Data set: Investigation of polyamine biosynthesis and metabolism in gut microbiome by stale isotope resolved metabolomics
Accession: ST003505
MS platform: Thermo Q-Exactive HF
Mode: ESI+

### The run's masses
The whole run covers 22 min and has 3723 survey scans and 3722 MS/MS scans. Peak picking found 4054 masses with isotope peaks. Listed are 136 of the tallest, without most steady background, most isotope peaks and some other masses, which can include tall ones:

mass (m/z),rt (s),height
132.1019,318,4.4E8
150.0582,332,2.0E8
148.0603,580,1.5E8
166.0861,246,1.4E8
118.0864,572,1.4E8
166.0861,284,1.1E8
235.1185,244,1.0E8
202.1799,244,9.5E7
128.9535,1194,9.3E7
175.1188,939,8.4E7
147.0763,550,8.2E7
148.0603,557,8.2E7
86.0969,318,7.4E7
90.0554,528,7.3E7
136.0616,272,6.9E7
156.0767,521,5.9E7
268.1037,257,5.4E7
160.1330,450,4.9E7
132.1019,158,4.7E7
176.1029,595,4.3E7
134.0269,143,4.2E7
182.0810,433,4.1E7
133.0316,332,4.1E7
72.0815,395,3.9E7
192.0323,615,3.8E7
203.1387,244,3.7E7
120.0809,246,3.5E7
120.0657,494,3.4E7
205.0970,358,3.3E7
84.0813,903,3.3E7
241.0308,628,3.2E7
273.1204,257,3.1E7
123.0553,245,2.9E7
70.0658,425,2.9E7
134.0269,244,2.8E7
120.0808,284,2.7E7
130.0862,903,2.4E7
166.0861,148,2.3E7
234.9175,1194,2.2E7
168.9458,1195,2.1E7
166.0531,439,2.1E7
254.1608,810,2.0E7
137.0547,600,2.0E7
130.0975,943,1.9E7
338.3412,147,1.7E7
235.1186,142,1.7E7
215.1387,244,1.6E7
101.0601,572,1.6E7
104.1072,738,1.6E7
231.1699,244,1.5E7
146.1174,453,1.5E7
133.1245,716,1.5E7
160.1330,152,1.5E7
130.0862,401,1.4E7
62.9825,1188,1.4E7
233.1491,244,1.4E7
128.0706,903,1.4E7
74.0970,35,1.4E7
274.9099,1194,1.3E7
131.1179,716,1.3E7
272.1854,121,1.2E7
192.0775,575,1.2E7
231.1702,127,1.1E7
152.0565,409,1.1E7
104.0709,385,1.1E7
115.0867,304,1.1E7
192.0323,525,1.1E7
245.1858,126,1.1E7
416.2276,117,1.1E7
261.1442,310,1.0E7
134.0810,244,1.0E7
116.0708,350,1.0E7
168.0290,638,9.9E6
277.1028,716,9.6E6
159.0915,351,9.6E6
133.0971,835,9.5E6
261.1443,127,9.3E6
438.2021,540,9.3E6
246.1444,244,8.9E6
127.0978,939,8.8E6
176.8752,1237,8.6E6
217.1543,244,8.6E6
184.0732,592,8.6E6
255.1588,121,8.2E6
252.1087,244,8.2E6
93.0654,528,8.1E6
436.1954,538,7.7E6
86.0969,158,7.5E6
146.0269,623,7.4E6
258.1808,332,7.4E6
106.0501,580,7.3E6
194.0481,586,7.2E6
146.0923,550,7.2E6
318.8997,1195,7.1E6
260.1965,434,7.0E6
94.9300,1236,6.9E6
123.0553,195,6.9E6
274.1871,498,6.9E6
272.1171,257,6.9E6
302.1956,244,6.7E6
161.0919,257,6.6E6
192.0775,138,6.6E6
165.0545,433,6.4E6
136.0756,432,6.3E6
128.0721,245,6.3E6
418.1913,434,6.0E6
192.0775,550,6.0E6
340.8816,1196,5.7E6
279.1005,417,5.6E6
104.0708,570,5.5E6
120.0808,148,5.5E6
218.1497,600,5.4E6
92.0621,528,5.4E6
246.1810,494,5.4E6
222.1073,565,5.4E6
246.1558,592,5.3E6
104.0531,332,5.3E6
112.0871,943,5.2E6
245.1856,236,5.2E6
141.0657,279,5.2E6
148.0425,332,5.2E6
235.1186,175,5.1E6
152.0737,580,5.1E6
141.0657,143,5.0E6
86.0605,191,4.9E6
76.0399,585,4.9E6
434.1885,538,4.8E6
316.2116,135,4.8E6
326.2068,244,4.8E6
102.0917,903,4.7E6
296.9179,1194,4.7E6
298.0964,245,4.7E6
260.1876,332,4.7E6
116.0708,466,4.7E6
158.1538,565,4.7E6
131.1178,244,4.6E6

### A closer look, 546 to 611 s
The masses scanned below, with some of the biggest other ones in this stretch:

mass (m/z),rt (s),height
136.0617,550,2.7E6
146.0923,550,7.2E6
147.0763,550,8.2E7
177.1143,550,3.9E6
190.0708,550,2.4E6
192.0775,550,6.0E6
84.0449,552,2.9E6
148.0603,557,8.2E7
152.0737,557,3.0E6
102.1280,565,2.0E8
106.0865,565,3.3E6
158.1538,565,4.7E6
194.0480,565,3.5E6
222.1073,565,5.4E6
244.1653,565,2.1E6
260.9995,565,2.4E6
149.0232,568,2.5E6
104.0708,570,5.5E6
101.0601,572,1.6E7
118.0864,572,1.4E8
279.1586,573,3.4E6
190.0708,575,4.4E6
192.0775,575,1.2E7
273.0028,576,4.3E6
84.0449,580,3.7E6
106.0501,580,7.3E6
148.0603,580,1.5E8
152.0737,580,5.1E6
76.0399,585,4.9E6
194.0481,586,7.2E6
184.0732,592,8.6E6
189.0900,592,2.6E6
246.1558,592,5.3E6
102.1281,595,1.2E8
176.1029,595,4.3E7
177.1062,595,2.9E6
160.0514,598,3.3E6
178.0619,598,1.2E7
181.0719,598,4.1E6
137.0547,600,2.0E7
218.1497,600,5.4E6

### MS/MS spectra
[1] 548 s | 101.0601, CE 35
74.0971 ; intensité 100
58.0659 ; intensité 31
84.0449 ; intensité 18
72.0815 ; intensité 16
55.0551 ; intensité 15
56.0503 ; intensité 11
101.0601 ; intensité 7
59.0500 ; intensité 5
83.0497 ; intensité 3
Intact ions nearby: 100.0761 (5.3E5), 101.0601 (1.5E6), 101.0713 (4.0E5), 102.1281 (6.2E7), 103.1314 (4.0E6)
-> Precursor loses CH2O2 to 55.0551. No formula scored well. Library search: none.

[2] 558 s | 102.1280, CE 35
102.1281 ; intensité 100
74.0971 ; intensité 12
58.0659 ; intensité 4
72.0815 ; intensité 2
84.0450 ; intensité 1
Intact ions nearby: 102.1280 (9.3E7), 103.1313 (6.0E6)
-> [M+H]+ of C6H15N, probably Triethylamine, CCN(CC)CC. (p = 0.77).
Ranked candidates for C6H15N [M+H]+:
Triethylamine, CCN(CC)CC 0.77
other 0.23
Fragment ions:
58.0659: C3H8N+ (C3H8 lost)
72.0815: C4H10N+ (C2H6 lost)
74.0971: C4H12N+ (C2H4 lost)
102.1281: C6H16N+ (precursor)

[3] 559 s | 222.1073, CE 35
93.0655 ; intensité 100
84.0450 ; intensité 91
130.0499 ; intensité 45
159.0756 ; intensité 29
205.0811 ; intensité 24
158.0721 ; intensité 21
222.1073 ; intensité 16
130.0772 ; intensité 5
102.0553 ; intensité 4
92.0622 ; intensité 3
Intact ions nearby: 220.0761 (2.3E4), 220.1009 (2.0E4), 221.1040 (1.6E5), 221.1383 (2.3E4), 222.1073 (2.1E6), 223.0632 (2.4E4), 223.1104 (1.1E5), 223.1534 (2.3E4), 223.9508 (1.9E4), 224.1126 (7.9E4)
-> Precursor loses NH3 to 205.0811, C5H7NO3 to 93.0655. Fragments with one fitting formula: 130.0499 C5H8NO3+, 84.0450 C4H6NO+. Often a marker: 84.0450 (glutamate or glutamine fragment); isomers are possible. No formula scored well. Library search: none.

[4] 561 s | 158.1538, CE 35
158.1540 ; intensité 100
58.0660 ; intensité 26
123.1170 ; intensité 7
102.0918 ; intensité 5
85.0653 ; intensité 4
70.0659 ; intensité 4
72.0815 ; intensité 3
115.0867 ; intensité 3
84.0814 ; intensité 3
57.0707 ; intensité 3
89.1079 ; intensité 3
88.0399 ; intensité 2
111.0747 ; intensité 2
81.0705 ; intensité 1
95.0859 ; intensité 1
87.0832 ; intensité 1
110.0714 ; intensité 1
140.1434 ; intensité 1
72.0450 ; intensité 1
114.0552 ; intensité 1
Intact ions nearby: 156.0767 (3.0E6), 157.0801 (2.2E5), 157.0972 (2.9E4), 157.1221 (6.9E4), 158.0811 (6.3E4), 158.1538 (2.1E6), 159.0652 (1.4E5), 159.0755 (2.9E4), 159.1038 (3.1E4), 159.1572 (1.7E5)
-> [M+H]+ of C9H19NO, probably 2,2,6,6-Tetramethyl-4-piperidinol, CC1(C)CC(O)CC(C)(C)N1. (p = 0.74).
Ranked candidates for C9H19NO [M+H]+:
2,2,6,6-Tetramethyl-4-piperidinol, CC1(C)CC(O)CC(C)(C)N1 0.74
other 0.26
Fragment ions:
57.0707: C4H9+
58.0660: C3H8N+
70.0659: C4H8N+ (C5H12O lost)
72.0815: C4H10N+ (C5H10O lost)
81.0705: C6H9+
84.0814: C5H10N+ tetrahydropyridinium (piperidine type)
85.0653: C5H9O+ (C4H11N lost)
95.0859: C7H11+
102.0918: C5H12NO+ (C4H8 lost)
123.1170: C9H15+ (H2O + NH3 lost)
158.1540: C9H20NO+ (precursor)

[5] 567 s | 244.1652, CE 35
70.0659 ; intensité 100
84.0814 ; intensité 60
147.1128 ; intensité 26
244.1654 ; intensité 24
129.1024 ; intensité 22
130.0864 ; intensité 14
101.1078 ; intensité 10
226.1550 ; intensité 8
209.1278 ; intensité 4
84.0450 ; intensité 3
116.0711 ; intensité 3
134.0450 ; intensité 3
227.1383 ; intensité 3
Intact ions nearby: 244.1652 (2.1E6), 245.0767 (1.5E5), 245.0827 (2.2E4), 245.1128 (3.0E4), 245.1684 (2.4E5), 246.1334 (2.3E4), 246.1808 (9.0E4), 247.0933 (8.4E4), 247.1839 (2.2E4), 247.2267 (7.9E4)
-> Tentatively Lysylproline, NCCCCC(N)C(=O)N1CCCC1C(=O)O or a related isomer (C11H21N3O3, [M+H]+). (p = 0.50).
Ranked candidates for C11H21N3O3 [M+H]+:
Lysylproline, NCCCCC(N)C(=O)N1CCCC1C(=O)O 0.17
prolyllysine, NCCCCC(NC(=O)C1CCCN1)C(=O)O 0.14
other 0.69
Fragment ions:
70.0659: C4H8N+
84.0814: C5H10N+
101.1078: C5H13N2+
129.1024: C6H13N2O+
130.0864: C6H12NO2+
147.1128: C6H15N2O2+ (C5H7NO lost)
226.1550: C11H20N3O2+ (H2O lost)
244.1654: C11H22N3O3+ (precursor)

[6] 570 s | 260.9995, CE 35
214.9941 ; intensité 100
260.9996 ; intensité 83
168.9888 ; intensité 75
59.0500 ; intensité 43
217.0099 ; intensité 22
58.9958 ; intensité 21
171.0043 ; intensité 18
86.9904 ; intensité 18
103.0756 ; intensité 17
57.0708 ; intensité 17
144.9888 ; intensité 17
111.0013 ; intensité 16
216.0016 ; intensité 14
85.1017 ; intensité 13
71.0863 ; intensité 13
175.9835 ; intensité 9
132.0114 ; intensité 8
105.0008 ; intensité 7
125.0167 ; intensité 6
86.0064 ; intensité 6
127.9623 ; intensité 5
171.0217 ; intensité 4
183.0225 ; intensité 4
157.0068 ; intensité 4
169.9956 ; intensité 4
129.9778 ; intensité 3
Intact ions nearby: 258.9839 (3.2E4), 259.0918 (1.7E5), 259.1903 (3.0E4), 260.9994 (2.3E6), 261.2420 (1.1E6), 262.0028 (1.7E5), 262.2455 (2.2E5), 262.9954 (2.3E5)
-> Precursor loses CO2 to 217.0099, CH2O2 to 214.9941. No formula scored well. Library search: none.

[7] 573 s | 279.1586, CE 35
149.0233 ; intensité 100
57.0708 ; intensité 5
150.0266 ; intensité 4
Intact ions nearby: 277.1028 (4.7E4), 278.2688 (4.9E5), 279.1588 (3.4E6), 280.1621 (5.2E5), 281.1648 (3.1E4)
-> Tentatively Dibutyl phthalate, CCCCOC(=O)c1ccccc1C(=O)OCCCC or a related isomer (C16H22O4, [M+H]+). (p = 0.55). Likely class: Benzene and substituted derivatives.
Fragment ions:
57.0708: C4H9+
149.0233: C8H5O3+

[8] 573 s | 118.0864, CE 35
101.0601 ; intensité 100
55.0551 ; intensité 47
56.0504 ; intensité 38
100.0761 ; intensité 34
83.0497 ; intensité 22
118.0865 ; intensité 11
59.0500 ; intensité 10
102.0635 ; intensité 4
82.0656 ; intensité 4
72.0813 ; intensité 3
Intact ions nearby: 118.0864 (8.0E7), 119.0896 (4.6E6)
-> Tentative: 5-aminopentanoate (C5H11NO2, [M+H]+), NCCCCC(=O)O, or a close isomer. Alternative with the same formula: 3-Amino-2,2-dimethylpropanoic acid (CC(C)(CN)C(=O)O).
Fragment ions:
55.0551: C4H7+ (CH5NO2 lost)
56.0504: C3H6N+ (C2H6O2 lost)
59.0500: C3H7O+ (C2H5NO lost)
72.0813: C4H10N+ (CH2O2 lost)
82.0656: C5H8N+ (2 H2O lost)
83.0497: C5H7O+ (H2O + NH3 lost)
100.0761: C5H10NO+ (H2O lost)
101.0601: C5H9O2+ (NH3 lost)
118.0865: C5H12NO2+ (precursor)

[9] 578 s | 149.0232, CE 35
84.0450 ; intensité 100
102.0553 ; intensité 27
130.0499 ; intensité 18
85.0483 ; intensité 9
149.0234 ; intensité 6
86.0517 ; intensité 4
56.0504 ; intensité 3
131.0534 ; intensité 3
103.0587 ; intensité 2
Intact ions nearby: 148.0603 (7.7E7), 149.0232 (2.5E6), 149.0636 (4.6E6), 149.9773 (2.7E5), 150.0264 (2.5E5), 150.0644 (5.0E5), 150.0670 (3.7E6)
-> Tentative composition C8H5O3+. Much of the strong signal is not assigned to this ion. The spectrum may be mixed.

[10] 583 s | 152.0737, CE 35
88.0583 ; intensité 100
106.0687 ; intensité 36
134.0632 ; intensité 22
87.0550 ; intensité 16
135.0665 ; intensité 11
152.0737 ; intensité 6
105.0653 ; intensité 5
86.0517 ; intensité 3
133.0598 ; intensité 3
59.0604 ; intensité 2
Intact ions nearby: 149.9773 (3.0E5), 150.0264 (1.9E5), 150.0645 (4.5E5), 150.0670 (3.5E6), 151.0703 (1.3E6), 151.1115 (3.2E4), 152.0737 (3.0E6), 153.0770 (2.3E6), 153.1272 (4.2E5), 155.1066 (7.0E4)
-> Precursor loses H2O to 134.0632, CH2O2 to 106.0687, CH2O2 + H2O to 88.0583. No formula scored well. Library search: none.

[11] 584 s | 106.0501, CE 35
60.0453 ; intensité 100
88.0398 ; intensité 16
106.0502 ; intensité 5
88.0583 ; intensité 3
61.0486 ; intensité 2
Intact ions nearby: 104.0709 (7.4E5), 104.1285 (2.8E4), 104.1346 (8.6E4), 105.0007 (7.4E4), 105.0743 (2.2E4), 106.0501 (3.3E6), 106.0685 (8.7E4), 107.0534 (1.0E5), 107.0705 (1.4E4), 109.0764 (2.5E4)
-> [M+H]+ of C3H7NO3, probably SERINE, NC(CO)C(=O)O. (p = 0.84). Likely class: Carboxylic acids and derivatives.
Ranked candidates for C3H7NO3 [M+H]+:
SERINE, NC(CO)C(=O)O 0.84
other 0.16
Fragment ions:
60.0453: C2H6NO+ (CH2O2 lost)
88.0398: C3H6NO2+ (H2O lost)
106.0502: C3H8NO3+ (precursor)

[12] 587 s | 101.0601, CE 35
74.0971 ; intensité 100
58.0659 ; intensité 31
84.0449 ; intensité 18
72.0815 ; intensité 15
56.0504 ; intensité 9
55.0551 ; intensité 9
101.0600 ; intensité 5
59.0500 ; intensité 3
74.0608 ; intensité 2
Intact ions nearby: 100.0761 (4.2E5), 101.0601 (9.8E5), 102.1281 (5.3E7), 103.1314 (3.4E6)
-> This mass peaks at the same time as that of scan 8, and together they fit one molecule, C5H11NO2, as [M+H]+ there and [M+H-NH3]+ here. Without that clue: No formula scored well. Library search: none.

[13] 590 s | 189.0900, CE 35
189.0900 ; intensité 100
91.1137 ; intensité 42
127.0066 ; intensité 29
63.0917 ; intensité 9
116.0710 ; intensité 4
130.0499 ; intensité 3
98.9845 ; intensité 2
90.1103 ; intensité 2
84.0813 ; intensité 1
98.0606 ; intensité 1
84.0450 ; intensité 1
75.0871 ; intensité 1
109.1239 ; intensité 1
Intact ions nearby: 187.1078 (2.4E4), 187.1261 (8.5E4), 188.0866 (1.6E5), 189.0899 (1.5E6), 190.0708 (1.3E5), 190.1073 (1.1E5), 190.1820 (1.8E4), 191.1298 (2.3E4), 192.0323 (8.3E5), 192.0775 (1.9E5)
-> Precursor loses H3PO4 to 91.1137. No formula scored well. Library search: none.

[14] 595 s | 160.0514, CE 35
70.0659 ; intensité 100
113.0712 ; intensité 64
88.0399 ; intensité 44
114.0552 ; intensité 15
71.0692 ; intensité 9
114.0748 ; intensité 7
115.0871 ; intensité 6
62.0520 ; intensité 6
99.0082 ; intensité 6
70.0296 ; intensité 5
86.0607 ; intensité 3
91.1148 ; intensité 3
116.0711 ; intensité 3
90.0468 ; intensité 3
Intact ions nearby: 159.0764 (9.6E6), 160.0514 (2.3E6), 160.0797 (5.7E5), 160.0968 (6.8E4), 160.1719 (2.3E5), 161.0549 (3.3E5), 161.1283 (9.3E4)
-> No formula scored well. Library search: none.

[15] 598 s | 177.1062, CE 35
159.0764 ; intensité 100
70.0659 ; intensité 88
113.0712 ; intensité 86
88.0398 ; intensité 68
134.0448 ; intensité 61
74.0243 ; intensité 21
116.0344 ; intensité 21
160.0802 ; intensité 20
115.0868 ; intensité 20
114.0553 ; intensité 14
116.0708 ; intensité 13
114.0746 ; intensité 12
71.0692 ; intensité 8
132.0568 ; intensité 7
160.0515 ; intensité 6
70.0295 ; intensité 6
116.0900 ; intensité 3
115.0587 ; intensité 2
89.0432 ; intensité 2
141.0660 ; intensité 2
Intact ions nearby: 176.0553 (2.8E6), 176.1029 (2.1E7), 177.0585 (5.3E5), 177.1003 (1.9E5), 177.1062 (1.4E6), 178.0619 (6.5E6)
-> [M+H]+ of C6H13N3O3, probably Citrulline, NC(=O)NCCCC(N)C(=O)O. The selected precursor is its M+1 isotope peak. (p = 0.89)

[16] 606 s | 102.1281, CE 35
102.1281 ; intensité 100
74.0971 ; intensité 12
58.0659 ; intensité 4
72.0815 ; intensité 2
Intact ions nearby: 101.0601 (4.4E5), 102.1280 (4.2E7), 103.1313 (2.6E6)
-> [M+H]+ of C6H15N, probably Triethylamine, CCN(CC)CC. (p = 0.77).
Ranked candidates for C6H15N [M+H]+:
Triethylamine, CCN(CC)CC 0.77
other 0.23
Fragment ions:
58.0659: C3H8N+ (C3H8 lost)
72.0815: C4H10N+ (C2H6 lost)
74.0971: C4H12N+ (C2H4 lost)
102.1281: C6H16N+ (precursor)

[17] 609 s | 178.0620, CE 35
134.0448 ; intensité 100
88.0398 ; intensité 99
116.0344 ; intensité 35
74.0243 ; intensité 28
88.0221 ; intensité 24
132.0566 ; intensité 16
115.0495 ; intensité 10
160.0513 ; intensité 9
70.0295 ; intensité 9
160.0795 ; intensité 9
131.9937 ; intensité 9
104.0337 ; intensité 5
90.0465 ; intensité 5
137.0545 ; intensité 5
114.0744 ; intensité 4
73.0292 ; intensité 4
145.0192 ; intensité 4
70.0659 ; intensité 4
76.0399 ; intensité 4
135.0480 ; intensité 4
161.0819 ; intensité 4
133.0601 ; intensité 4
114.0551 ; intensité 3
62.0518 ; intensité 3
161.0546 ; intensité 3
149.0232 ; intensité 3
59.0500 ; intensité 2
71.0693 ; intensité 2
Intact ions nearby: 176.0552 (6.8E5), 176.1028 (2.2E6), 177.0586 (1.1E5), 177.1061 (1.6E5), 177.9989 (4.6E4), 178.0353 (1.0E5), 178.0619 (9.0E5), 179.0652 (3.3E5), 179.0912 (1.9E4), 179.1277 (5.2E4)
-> Precursor loses CH2O2 to 132.0566. Fragments with one fitting formula: 88.0398 C3H6NO2+, 74.0243 C2H4NO2+. No formula scored well. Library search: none.

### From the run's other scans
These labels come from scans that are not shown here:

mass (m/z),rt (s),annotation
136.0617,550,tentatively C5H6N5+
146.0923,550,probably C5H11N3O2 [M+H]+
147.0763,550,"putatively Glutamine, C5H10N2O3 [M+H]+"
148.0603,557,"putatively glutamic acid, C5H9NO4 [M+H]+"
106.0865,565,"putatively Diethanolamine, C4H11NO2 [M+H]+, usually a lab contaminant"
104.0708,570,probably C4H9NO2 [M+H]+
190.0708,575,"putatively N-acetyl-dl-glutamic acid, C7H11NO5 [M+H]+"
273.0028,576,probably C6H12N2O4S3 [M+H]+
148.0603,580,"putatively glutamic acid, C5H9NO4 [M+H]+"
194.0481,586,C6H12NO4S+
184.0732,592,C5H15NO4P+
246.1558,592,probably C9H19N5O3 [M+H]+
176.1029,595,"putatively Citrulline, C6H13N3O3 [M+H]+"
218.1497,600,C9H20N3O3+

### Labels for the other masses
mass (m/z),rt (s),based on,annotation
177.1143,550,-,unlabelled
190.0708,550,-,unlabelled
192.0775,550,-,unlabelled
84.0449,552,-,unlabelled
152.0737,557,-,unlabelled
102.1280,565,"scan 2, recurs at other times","likely Triethylamine, C6H15N [M+H]+, usually a lab contaminant (perhaps background, or a peak's tail)"
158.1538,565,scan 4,"likely 2,2,6,6-Tetramethyl-4-piperidinol, C9H19NO [M+H]+, usually a lab contaminant"
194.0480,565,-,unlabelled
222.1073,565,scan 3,unlabelled
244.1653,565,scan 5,"tentatively Lysylproline or an isomer, C11H21N3O3 [M+H]+"
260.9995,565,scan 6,unlabelled
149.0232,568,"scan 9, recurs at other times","tentatively C8H5O3+ (the spectrum may be mixed) (perhaps background, or a peak's tail)"
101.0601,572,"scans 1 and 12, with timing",probably [M+H-NH3]+ of the molecule that gives 118.0864 (tentatively 5-aminopentanoate or an isomer)
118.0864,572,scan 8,"tentatively 5-aminopentanoate or an isomer, C5H11NO2 [M+H]+"
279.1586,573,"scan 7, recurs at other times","tentatively Dibutyl phthalate or an isomer, C16H22O4 [M+H]+, usually a lab contaminant (perhaps background, or a peak's tail)"
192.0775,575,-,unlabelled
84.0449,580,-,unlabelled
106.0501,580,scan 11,"likely SERINE, C3H7NO3 [M+H]+"
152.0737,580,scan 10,unlabelled
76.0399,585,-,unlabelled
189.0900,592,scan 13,unlabelled
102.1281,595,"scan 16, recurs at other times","likely Triethylamine, C6H15N [M+H]+, usually a lab contaminant (perhaps background, or a peak's tail)"
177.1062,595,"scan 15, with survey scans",probably an isotope peak of 176.1029
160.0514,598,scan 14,unlabelled
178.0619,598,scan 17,unlabelled
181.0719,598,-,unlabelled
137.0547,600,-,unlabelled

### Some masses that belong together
- At 572 s, 2 masses probably come from one molecule, tentatively 5-aminopentanoate or an isomer (C5H11NO2): 118.0864 [M+H]+ and 101.0601 [M+H-NH3]+.